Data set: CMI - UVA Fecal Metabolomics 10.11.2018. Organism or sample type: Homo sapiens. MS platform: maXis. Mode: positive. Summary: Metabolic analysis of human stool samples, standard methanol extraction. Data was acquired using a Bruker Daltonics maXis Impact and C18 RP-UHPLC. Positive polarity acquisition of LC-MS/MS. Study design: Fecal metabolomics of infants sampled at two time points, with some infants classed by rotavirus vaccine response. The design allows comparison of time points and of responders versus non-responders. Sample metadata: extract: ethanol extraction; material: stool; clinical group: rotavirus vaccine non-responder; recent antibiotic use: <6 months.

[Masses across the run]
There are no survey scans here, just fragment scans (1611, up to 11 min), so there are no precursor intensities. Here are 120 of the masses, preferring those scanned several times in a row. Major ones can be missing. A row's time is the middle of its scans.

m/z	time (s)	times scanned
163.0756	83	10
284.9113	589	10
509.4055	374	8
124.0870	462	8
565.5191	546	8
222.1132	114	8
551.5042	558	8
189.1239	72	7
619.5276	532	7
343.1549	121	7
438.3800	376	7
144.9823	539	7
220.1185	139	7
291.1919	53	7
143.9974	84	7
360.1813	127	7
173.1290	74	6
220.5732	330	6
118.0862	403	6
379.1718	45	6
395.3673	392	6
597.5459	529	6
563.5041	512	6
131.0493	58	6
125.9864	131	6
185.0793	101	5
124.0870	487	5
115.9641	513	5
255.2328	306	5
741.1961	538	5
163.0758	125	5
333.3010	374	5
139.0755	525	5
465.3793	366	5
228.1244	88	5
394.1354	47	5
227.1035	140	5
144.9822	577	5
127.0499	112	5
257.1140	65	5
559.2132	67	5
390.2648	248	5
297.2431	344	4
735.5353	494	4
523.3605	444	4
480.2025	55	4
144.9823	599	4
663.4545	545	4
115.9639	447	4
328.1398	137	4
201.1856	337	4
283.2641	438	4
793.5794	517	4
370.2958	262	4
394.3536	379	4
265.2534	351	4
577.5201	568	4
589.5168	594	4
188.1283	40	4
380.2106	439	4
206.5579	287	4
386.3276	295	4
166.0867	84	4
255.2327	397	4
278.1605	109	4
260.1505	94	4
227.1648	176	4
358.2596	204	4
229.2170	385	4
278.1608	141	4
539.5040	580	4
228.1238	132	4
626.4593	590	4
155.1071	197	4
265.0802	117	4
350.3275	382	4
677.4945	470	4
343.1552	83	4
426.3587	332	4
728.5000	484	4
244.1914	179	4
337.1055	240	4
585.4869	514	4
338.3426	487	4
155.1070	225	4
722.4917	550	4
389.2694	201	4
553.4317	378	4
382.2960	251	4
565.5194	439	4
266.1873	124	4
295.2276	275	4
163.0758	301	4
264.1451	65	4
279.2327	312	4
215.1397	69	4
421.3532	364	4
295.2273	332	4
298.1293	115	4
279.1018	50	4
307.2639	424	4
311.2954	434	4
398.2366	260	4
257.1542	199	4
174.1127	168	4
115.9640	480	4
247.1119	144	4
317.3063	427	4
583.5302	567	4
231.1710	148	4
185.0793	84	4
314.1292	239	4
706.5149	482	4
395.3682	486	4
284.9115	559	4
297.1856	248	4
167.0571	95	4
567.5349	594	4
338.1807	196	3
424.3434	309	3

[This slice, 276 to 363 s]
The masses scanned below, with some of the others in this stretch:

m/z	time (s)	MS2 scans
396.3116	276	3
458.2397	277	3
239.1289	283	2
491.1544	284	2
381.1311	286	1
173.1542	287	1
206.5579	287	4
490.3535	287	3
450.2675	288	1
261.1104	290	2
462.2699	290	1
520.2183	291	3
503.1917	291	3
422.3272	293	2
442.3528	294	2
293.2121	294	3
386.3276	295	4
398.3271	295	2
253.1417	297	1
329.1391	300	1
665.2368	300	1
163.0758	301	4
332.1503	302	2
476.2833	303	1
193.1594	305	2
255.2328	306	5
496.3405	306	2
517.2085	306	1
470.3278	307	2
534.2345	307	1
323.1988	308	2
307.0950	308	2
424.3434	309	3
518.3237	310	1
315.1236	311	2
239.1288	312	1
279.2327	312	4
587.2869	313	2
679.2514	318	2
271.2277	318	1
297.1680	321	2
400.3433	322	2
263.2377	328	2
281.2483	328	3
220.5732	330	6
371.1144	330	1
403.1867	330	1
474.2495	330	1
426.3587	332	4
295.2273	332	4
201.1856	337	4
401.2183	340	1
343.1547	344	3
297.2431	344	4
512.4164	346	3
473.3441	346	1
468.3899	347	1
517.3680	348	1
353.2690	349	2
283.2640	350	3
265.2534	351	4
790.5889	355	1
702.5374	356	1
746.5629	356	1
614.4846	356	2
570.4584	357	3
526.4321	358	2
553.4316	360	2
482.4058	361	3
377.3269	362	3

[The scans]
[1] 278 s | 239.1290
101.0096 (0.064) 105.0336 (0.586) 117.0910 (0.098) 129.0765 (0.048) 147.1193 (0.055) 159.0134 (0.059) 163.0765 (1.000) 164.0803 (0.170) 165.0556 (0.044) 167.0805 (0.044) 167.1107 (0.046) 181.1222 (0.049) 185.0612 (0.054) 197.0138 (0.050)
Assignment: Ion C13H19O4+, likely [M+H]+ of C13H18O4; structure open. Likely class: Benzene and substituted derivatives. This scan alone may not settle the call.
Possible structures for C13H18O4 [M+H]+ (probability): 1-(2-hydroxypropoxy)propan-2-yl benzoate, CC(O)COCC(C)OC(=O)c1ccccc1 (17%); 1-(1-hydroxypropan-2-yloxy)propan-2-yl benzoate, CC(CO)OCC(C)OC(=O)c1ccccc1 (8%); 2-(2-hydroxypropoxy)propyl benzoate, CC(O)COC(C)COC(=O)c1ccccc1 (8%); 3-(3-hydroxypropoxy)propyl benzoate, O=C(OCCCOCCCO)c1ccccc1 (5%); 2-(1-hydroxypropan-2-yloxy)propyl benzoate, CC(CO)OC(C)COC(=O)c1ccccc1 (4%); something else (58%)

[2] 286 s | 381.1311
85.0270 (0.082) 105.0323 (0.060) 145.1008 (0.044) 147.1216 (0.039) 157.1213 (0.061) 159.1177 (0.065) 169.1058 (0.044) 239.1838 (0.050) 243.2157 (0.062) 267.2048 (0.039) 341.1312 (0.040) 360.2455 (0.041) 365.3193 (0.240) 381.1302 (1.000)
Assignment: Ion formula probably C20H22NaO6+.

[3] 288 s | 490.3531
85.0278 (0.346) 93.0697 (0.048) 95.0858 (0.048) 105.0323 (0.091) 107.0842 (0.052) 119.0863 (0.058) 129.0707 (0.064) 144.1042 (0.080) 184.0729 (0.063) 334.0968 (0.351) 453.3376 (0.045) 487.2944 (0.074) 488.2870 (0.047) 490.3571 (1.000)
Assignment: Low-mass fragments fit 129.0707 C10H9+, 119.0863 C9H11+, 95.0858 C7H11+, 93.0697 C7H9+, 85.0278 C4H5O2+.

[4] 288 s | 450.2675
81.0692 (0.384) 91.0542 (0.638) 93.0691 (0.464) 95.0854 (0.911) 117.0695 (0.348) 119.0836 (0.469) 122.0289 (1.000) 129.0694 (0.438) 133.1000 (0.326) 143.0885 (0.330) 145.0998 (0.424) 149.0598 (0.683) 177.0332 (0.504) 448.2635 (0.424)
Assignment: Low-mass fragments fit 129.0694 C10H9+, 117.0695 C9H9+, 95.0854 C7H11+, 91.0542 C7H7+. Commonly read as 91.0542 (benzyl or tropylium), though other structures fit.

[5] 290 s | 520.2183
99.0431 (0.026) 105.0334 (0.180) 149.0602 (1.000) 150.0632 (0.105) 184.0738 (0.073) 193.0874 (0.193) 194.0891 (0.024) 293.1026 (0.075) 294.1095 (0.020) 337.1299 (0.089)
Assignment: Ion C26H34NO10+, likely [M+NH4]+ of C26H30O10; structure open. Likely class: Benzene and substituted derivatives.
Possible structures for C26H30O10 [M+NH4]+ (probability): O=C(CCC(=O)OCCOCCOC(=O)c1ccccc1)OCCOCCOC(=O)c1ccccc1 (in silico) (23%); something else (77%)

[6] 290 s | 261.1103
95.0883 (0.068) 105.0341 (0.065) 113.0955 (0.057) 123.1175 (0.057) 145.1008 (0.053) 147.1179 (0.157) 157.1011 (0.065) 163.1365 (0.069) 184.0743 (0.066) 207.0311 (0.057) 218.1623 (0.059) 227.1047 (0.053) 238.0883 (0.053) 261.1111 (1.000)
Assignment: Low-mass fragments fit 157.1011 C12H13+, 145.1008 C11H13+, 123.1175 C9H15+.

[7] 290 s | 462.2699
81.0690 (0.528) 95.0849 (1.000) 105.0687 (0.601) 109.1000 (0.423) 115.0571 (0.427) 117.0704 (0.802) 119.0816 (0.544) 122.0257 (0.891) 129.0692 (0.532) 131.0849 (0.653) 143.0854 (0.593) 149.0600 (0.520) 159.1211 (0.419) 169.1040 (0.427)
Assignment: Low-mass fragments fit 143.0854 C11H11+, 119.0816 C4H11N2O2+, 117.0704 C9H9+, 95.0849 C7H11+.

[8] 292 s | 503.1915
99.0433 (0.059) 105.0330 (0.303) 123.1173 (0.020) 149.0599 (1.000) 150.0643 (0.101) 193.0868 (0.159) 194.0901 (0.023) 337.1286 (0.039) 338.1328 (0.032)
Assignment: Appears at about the same time as scan 5, and together they fit one molecule, C26H30O10, as [M+NH4]+ there and [M+H]+ here. That would make the ion C26H31O10+.
Possible structures for C26H30O10 [M+H]+ (probability): O=C(CCC(=O)OCCOCCOC(=O)c1ccccc1)OCCOCCOC(=O)c1ccccc1 (in silico) (22%); something else (78%)

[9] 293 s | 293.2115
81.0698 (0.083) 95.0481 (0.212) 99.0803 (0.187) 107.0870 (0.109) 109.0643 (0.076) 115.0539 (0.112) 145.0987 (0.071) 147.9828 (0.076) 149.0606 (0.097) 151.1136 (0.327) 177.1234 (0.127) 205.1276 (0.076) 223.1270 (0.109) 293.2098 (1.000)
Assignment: Ion formula probably C18H29O3+.

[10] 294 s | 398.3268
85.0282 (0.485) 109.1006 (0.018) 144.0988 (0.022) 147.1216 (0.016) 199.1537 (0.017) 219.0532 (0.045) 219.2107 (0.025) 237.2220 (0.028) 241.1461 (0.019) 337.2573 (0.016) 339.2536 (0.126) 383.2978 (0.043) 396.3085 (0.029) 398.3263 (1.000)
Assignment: Ion C23H44NO4+, likely [M]+ of C23H44NO4; structure open. Likely class: Fatty Acyls.

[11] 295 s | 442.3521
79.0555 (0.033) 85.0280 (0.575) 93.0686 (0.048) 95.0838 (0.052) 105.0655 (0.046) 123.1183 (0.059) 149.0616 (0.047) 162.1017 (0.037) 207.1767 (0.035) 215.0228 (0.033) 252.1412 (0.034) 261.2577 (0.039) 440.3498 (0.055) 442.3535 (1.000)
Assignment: Ion formula probably C25H48NO5+. This scan alone may not settle the call.

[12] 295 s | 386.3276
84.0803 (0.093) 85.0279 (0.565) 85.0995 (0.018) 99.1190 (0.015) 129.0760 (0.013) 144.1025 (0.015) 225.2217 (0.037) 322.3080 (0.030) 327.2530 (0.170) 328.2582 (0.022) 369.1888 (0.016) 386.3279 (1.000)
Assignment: [M+H]+ of CAR 15:0, C22H43NO4 (rule-based lipid annotation).

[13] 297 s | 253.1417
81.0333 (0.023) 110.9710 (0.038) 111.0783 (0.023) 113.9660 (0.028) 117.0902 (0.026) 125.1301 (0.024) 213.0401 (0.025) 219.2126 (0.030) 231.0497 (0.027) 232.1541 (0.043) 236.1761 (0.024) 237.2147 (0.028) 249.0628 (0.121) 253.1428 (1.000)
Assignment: Ion formula probably C12H22NaO4+. This scan alone may not settle the call.

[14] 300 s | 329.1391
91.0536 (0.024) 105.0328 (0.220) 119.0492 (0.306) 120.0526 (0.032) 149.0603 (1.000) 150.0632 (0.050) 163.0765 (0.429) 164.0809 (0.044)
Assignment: [M+H]+ of C19H20O5; best candidate, uncertain: 2-(2-benzoyloxyethoxy)ethyl 4-methylbenzoate, Cc1ccc(C(=O)OCCOCCOC(=O)c2ccccc2)cc1. Likely class: Benzene and substituted derivatives.
Possible structures for C19H20O5 [M+H]+ (probability): 2-(2-benzoyloxyethoxy)ethyl 4-methylbenzoate, Cc1ccc(C(=O)OCCOCCOC(=O)c2ccccc2)cc1 (62%); something else (38%)

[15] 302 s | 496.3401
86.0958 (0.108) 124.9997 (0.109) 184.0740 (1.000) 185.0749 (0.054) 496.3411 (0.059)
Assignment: Composition C24H51NO7P+; not identified further. Likely class: Glycerophospholipids.

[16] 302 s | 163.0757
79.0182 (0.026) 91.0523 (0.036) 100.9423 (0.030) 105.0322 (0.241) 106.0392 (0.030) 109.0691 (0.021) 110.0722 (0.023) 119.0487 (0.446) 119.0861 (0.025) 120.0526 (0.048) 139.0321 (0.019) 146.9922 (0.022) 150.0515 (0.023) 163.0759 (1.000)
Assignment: Composition C10H11O2+; not identified further. This scan alone may not settle the call.
Possible structures for C10H10O2 [M+H]+ (probability): Benzoylacetone, CC(=O)CC(=O)c1ccccc1 (13%); something else (87%)

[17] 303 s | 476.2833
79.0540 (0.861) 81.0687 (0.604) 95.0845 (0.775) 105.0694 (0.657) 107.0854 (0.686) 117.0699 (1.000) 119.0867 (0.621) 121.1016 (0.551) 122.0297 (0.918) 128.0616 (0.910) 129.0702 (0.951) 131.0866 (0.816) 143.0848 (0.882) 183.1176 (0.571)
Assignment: Low-mass fragments fit 129.0702 C10H9+, 117.0699 C9H9+, 107.0854 C8H11+, 105.0694 C8H9+, 79.0540 C6H7+.

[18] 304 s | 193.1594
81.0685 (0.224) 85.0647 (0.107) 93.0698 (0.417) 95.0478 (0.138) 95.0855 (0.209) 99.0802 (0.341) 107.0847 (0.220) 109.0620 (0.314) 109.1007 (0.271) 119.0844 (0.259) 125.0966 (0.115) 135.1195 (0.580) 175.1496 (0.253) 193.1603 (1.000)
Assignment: Composition C13H21O+; not identified further.
Possible structures for C13H20O [M+H]+ (probability): Ionone, CC(=O)C=CC1C(C)=CCCC1(C)C (25%); beta-ionone, CC(=O)C=CC1=C(C)CCCC1(C)C (13%); pseudoionone, CC(=O)C=CC=C(C)CCC=C(C)C (12%); Myrac aldehyde, CC(C)=CCCC1=CCC(C=O)CC1 (5%); something else (45%)

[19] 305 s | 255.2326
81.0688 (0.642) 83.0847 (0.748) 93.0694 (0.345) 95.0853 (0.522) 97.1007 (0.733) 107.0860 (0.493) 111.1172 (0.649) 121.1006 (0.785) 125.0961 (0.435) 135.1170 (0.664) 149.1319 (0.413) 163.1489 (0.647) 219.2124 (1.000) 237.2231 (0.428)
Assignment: Composition C16H31O2+; not identified further.

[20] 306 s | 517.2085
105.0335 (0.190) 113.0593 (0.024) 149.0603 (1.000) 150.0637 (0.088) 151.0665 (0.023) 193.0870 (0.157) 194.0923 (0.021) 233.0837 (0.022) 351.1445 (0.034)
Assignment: Ion C27H33O10+, likely [M+H]+ of C27H32O10; structure open. Likely class: Benzene and substituted derivatives.
Possible structures for C27H32O10 [M+H]+ (probability): O=C(CCCC(=O)OCCOCCOC(=O)c1ccccc1)OCCOCCOC(=O)c1ccccc1 (in silico) (15%); CC(C)(C(=O)OCCOCCOC(=O)c1ccccc1)C(=O)OCCOCCOC(=O)c1ccccc1 (in silico) (3%); something else (82%)

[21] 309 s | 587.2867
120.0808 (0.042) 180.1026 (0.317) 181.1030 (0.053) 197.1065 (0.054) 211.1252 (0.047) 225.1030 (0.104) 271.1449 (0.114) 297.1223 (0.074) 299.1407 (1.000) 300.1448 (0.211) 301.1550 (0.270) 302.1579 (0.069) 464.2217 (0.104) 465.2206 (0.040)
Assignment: Ion C33H39N4O6+, likely [M+H]+ of C33H38N4O6; structure open. Likely class: Tetrapyrroles and derivatives.
Possible structures for C33H38N4O6 [M+H]+ (probability): C=CC1=C(C)C(=Cc2[nH]c(Cc3[nH]c(CC4NC(=O)C(C)=C4C=C)c(C)c3CCC(=O)O)c(CCC(=O)O)c2C)NC1=O (46%); C=CC1=C(C)C(=Cc2[nH]c(Cc3[nH]c(CC4NC(=O)C(C)=C4C=C)c(C)c3CCOC=O)c(CCC(=O)O)c2C)NC1=O (4%); C=CC1=C(C)C(Cc2[nH]c(C3CC(=O)c4c3[nH]c(Cc3[nH]c(C=O)c(C)c3CCO)c4C)c(CCC(=O)O)c2C)NC1=O (3%); something else (47%)

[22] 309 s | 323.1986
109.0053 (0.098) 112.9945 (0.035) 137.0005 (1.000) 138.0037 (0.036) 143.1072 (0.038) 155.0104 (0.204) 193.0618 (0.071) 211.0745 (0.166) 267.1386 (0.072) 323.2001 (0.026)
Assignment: Ion C15H32O5P+, likely [M+H]+ of C15H31O5P; structure open. This scan alone may not settle the call.

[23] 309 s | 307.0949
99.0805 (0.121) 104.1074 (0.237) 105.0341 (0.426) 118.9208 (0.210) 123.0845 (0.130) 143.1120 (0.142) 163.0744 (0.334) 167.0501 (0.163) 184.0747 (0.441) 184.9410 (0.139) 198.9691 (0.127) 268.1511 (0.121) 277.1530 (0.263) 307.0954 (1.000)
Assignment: Low-mass fragments fit 104.1074 C5H14NO+, 99.0805 C6H11O+. Commonly read as 104.1074 (choline), though other structures fit.

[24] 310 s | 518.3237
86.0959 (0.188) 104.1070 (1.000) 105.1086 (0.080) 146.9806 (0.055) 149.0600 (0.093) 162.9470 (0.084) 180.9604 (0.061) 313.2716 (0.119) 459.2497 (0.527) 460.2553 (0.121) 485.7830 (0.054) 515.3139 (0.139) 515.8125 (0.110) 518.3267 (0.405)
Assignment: Tentatively the lipid LPC 16:0 (C24H50NO7P, [M+Na]+).

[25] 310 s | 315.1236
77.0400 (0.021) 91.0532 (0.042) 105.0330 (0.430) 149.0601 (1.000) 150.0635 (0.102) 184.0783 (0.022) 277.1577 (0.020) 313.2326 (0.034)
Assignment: Likely Diethylene glycol dibenzoate, O=C(OCCOCCOC(=O)c1ccccc1)c1ccccc1 (C18H18O5, [M+H]+). This scan alone may not settle the call.
Possible structures for C18H18O5 [M+H]+ (probability): Diethylene glycol dibenzoate, O=C(OCCOCCOC(=O)c1ccccc1)c1ccccc1 (87%); something else (13%)

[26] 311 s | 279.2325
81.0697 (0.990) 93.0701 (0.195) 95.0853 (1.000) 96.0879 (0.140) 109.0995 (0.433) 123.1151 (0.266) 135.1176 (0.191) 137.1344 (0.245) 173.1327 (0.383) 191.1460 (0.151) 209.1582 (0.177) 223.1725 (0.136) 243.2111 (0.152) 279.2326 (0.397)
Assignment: Composition C18H31O2+; not identified further. This scan alone may not settle the call.

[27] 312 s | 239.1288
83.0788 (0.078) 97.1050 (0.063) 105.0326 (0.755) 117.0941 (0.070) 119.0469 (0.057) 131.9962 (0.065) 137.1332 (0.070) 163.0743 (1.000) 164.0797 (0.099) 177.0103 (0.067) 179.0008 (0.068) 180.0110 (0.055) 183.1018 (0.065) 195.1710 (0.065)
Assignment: Composition C13H19O4+; not identified further. This scan alone may not settle the call.

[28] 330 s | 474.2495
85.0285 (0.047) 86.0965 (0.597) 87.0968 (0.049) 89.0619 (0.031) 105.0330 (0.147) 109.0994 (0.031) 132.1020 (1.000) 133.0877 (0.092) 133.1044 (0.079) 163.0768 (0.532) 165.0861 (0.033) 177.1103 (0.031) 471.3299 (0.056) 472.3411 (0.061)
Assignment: Low-mass fragments fit 132.1020 C6H14NO2+, 86.0965 C5H12N+. Commonly read as 86.0965 (leucine or isoleucine immonium), though other structures fit.

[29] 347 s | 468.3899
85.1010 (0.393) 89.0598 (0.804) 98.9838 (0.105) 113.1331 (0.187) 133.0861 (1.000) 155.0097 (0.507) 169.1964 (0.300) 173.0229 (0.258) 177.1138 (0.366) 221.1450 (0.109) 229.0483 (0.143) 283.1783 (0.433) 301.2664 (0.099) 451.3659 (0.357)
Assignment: Ion C24H54NO7+, likely [M+NH4]+ of C24H50O7; structure open.

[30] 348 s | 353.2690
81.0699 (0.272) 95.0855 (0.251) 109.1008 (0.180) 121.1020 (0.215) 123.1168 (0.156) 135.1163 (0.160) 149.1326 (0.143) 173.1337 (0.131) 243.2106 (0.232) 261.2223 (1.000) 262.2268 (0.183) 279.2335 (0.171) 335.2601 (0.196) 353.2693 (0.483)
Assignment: Tentatively the lipid MG 18:3 (C21H36O4, [M+H]+).

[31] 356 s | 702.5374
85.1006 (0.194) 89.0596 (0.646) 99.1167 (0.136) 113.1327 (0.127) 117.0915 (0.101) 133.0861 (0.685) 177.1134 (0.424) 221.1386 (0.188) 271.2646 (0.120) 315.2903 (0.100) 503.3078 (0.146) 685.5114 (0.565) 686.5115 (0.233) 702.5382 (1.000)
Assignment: [M+NH4]+ of C35H72O12; a weak lead is CCCCCCCCCCCCCOCCOCCOCCOCCOCCOCCOCCOCCOCCOCCOCCO or something close to it. Likely class: Organooxygen compounds.
Possible structures for C35H72O12 [M+NH4]+ (probability): CCCCCCCCCCCCCOCCOCCOCCOCCOCCOCCOCCOCCOCCOCCOCCO (41%); CC(C)CCCCCCCCCCOCCOCCOCCOCCOCCOCCOCCOCCOCCOCCOCCO (7%); something else (52%)

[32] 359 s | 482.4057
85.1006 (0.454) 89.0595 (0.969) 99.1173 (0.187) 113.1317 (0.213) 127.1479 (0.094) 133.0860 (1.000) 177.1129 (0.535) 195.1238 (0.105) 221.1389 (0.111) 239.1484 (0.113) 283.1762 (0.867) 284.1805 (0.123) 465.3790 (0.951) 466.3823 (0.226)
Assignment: Ion C25H56NO7+, likely [M+NH4]+ of C25H52O7; structure open. Likely class: Organooxygen compounds.
Possible structures for C25H52O7 [M+NH4]+ (probability): CCCCCCCCCCCCCOCCOCCOCCOCCOCCOCCO (33%); CC(C)CCCCCCCCCCOCCOCCOCCOCCOCCOCCO (15%); something else (52%)

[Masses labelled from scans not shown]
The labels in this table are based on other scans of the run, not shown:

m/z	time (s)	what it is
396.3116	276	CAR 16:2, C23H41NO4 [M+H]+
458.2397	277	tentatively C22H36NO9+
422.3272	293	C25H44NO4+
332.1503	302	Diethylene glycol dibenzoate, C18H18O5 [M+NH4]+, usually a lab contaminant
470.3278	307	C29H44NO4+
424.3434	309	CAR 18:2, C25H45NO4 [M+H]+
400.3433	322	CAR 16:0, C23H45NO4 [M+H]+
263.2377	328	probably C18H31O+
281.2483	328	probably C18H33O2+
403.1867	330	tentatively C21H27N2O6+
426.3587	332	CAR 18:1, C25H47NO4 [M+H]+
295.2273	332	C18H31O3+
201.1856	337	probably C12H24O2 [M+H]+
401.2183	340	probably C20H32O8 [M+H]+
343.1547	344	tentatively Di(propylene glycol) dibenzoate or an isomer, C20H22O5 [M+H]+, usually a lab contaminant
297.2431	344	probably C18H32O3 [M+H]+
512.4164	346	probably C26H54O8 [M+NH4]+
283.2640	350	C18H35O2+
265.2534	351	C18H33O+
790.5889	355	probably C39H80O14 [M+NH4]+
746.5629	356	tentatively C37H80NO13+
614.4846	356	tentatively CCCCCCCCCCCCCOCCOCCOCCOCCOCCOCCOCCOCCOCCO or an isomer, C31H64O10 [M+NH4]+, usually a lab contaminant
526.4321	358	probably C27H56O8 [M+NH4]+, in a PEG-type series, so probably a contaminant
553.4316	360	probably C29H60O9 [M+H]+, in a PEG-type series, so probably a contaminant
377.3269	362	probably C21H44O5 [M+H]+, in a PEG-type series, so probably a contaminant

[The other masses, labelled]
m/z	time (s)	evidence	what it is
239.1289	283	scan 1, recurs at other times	probably C13H18O4 [M+H]+ (perhaps background, or a peak's tail)
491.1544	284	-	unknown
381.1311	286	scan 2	tentatively C20H22NaO6+
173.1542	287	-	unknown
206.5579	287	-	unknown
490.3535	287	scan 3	unknown
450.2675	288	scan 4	unknown
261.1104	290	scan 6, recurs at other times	unknown (perhaps background, or a peak's tail)
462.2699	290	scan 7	unknown
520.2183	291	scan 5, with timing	probably [M+NH4]+ of the molecule that gives 503.1917 (C26H30O10)
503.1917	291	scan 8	probably C26H30O10 [M+H]+
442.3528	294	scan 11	tentatively C25H48NO5+
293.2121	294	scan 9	tentatively C18H29O3+
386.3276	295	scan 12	CAR 15:0, C22H43NO4 [M+H]+
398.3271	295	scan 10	probably C23H44NO4 [M]+
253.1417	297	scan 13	tentatively C12H22NaO4+
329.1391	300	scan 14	tentatively 2-(2-benzoyloxyethoxy)ethyl 4-methylbenzoate, C19H20O5 [M+H]+, usually a lab contaminant
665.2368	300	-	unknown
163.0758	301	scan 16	probably C10H11O2+
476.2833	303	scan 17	unknown
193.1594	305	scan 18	C13H21O+
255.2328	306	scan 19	C16H31O2+
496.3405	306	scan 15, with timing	probably [M+H]+ of the molecule that gives 518.3237 (tentatively LPC 16:0)
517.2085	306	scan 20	probably C27H32O10 [M+H]+
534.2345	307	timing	probably [M+NH4]+ of the molecule that gives 517.2085 (C27H32O10)
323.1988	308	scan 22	probably C15H31O5P [M+H]+
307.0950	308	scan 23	unknown
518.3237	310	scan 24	tentatively LPC 16:0, C24H50NO7P [M+Na]+
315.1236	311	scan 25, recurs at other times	likely Diethylene glycol dibenzoate, C18H18O5 [M+H]+, usually a lab contaminant (perhaps background, or a peak's tail)
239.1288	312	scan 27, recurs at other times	probably C13H19O4+ (perhaps background, or a peak's tail)
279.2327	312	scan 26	probably C18H31O2+
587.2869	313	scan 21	probably C33H38N4O6 [M+H]+
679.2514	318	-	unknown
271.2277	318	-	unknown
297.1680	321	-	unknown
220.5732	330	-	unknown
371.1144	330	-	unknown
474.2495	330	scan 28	unknown
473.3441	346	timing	probably [M+Na]+ of the molecule that gives 468.3899 (C24H50O7)
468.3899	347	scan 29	probably C24H50O7 [M+NH4]+
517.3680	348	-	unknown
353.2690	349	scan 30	tentatively MG 18:3, C21H36O4 [M+H]+
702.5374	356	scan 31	tentatively CCCCCCCCCCCCCOCCOCCOCCOCCOCCOCCOCCOCCOCCOCCOCCO or an isomer, C35H72O12 [M+NH4]+, usually a lab contaminant
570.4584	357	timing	probably [M+NH4]+ of the molecule that gives 553.4316 (C29H60O9), in a PEG-type series, so probably a contaminant
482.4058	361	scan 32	probably C25H52O7 [M+NH4]+, in a PEG-type series, so probably a contaminant

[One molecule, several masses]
- At 291 s, 2 masses probably come from one molecule, C26H30O10: 503.1917 [M+H]+ and 520.2183 [M+NH4]+.
- At 306 s, 2 masses probably come from one molecule, C27H32O10: 517.2085 [M+H]+ and 534.2345 [M+NH4]+.
- At 310 s, 2 masses probably come from one molecule, tentatively LPC 16:0 (C24H50NO7P): 518.3237 [M+Na]+ and 496.3405 [M+H]+.
- At 347 s, 2 masses probably come from one molecule, C24H50O7: 468.3899 [M+NH4]+ and 473.3441 [M+Na]+.
- At 360 s, 2 masses probably come from one molecule, C29H60O9, in a PEG-type series, so probably a contaminant: 553.4316 [M+H]+ and 570.4584 [M+NH4]+.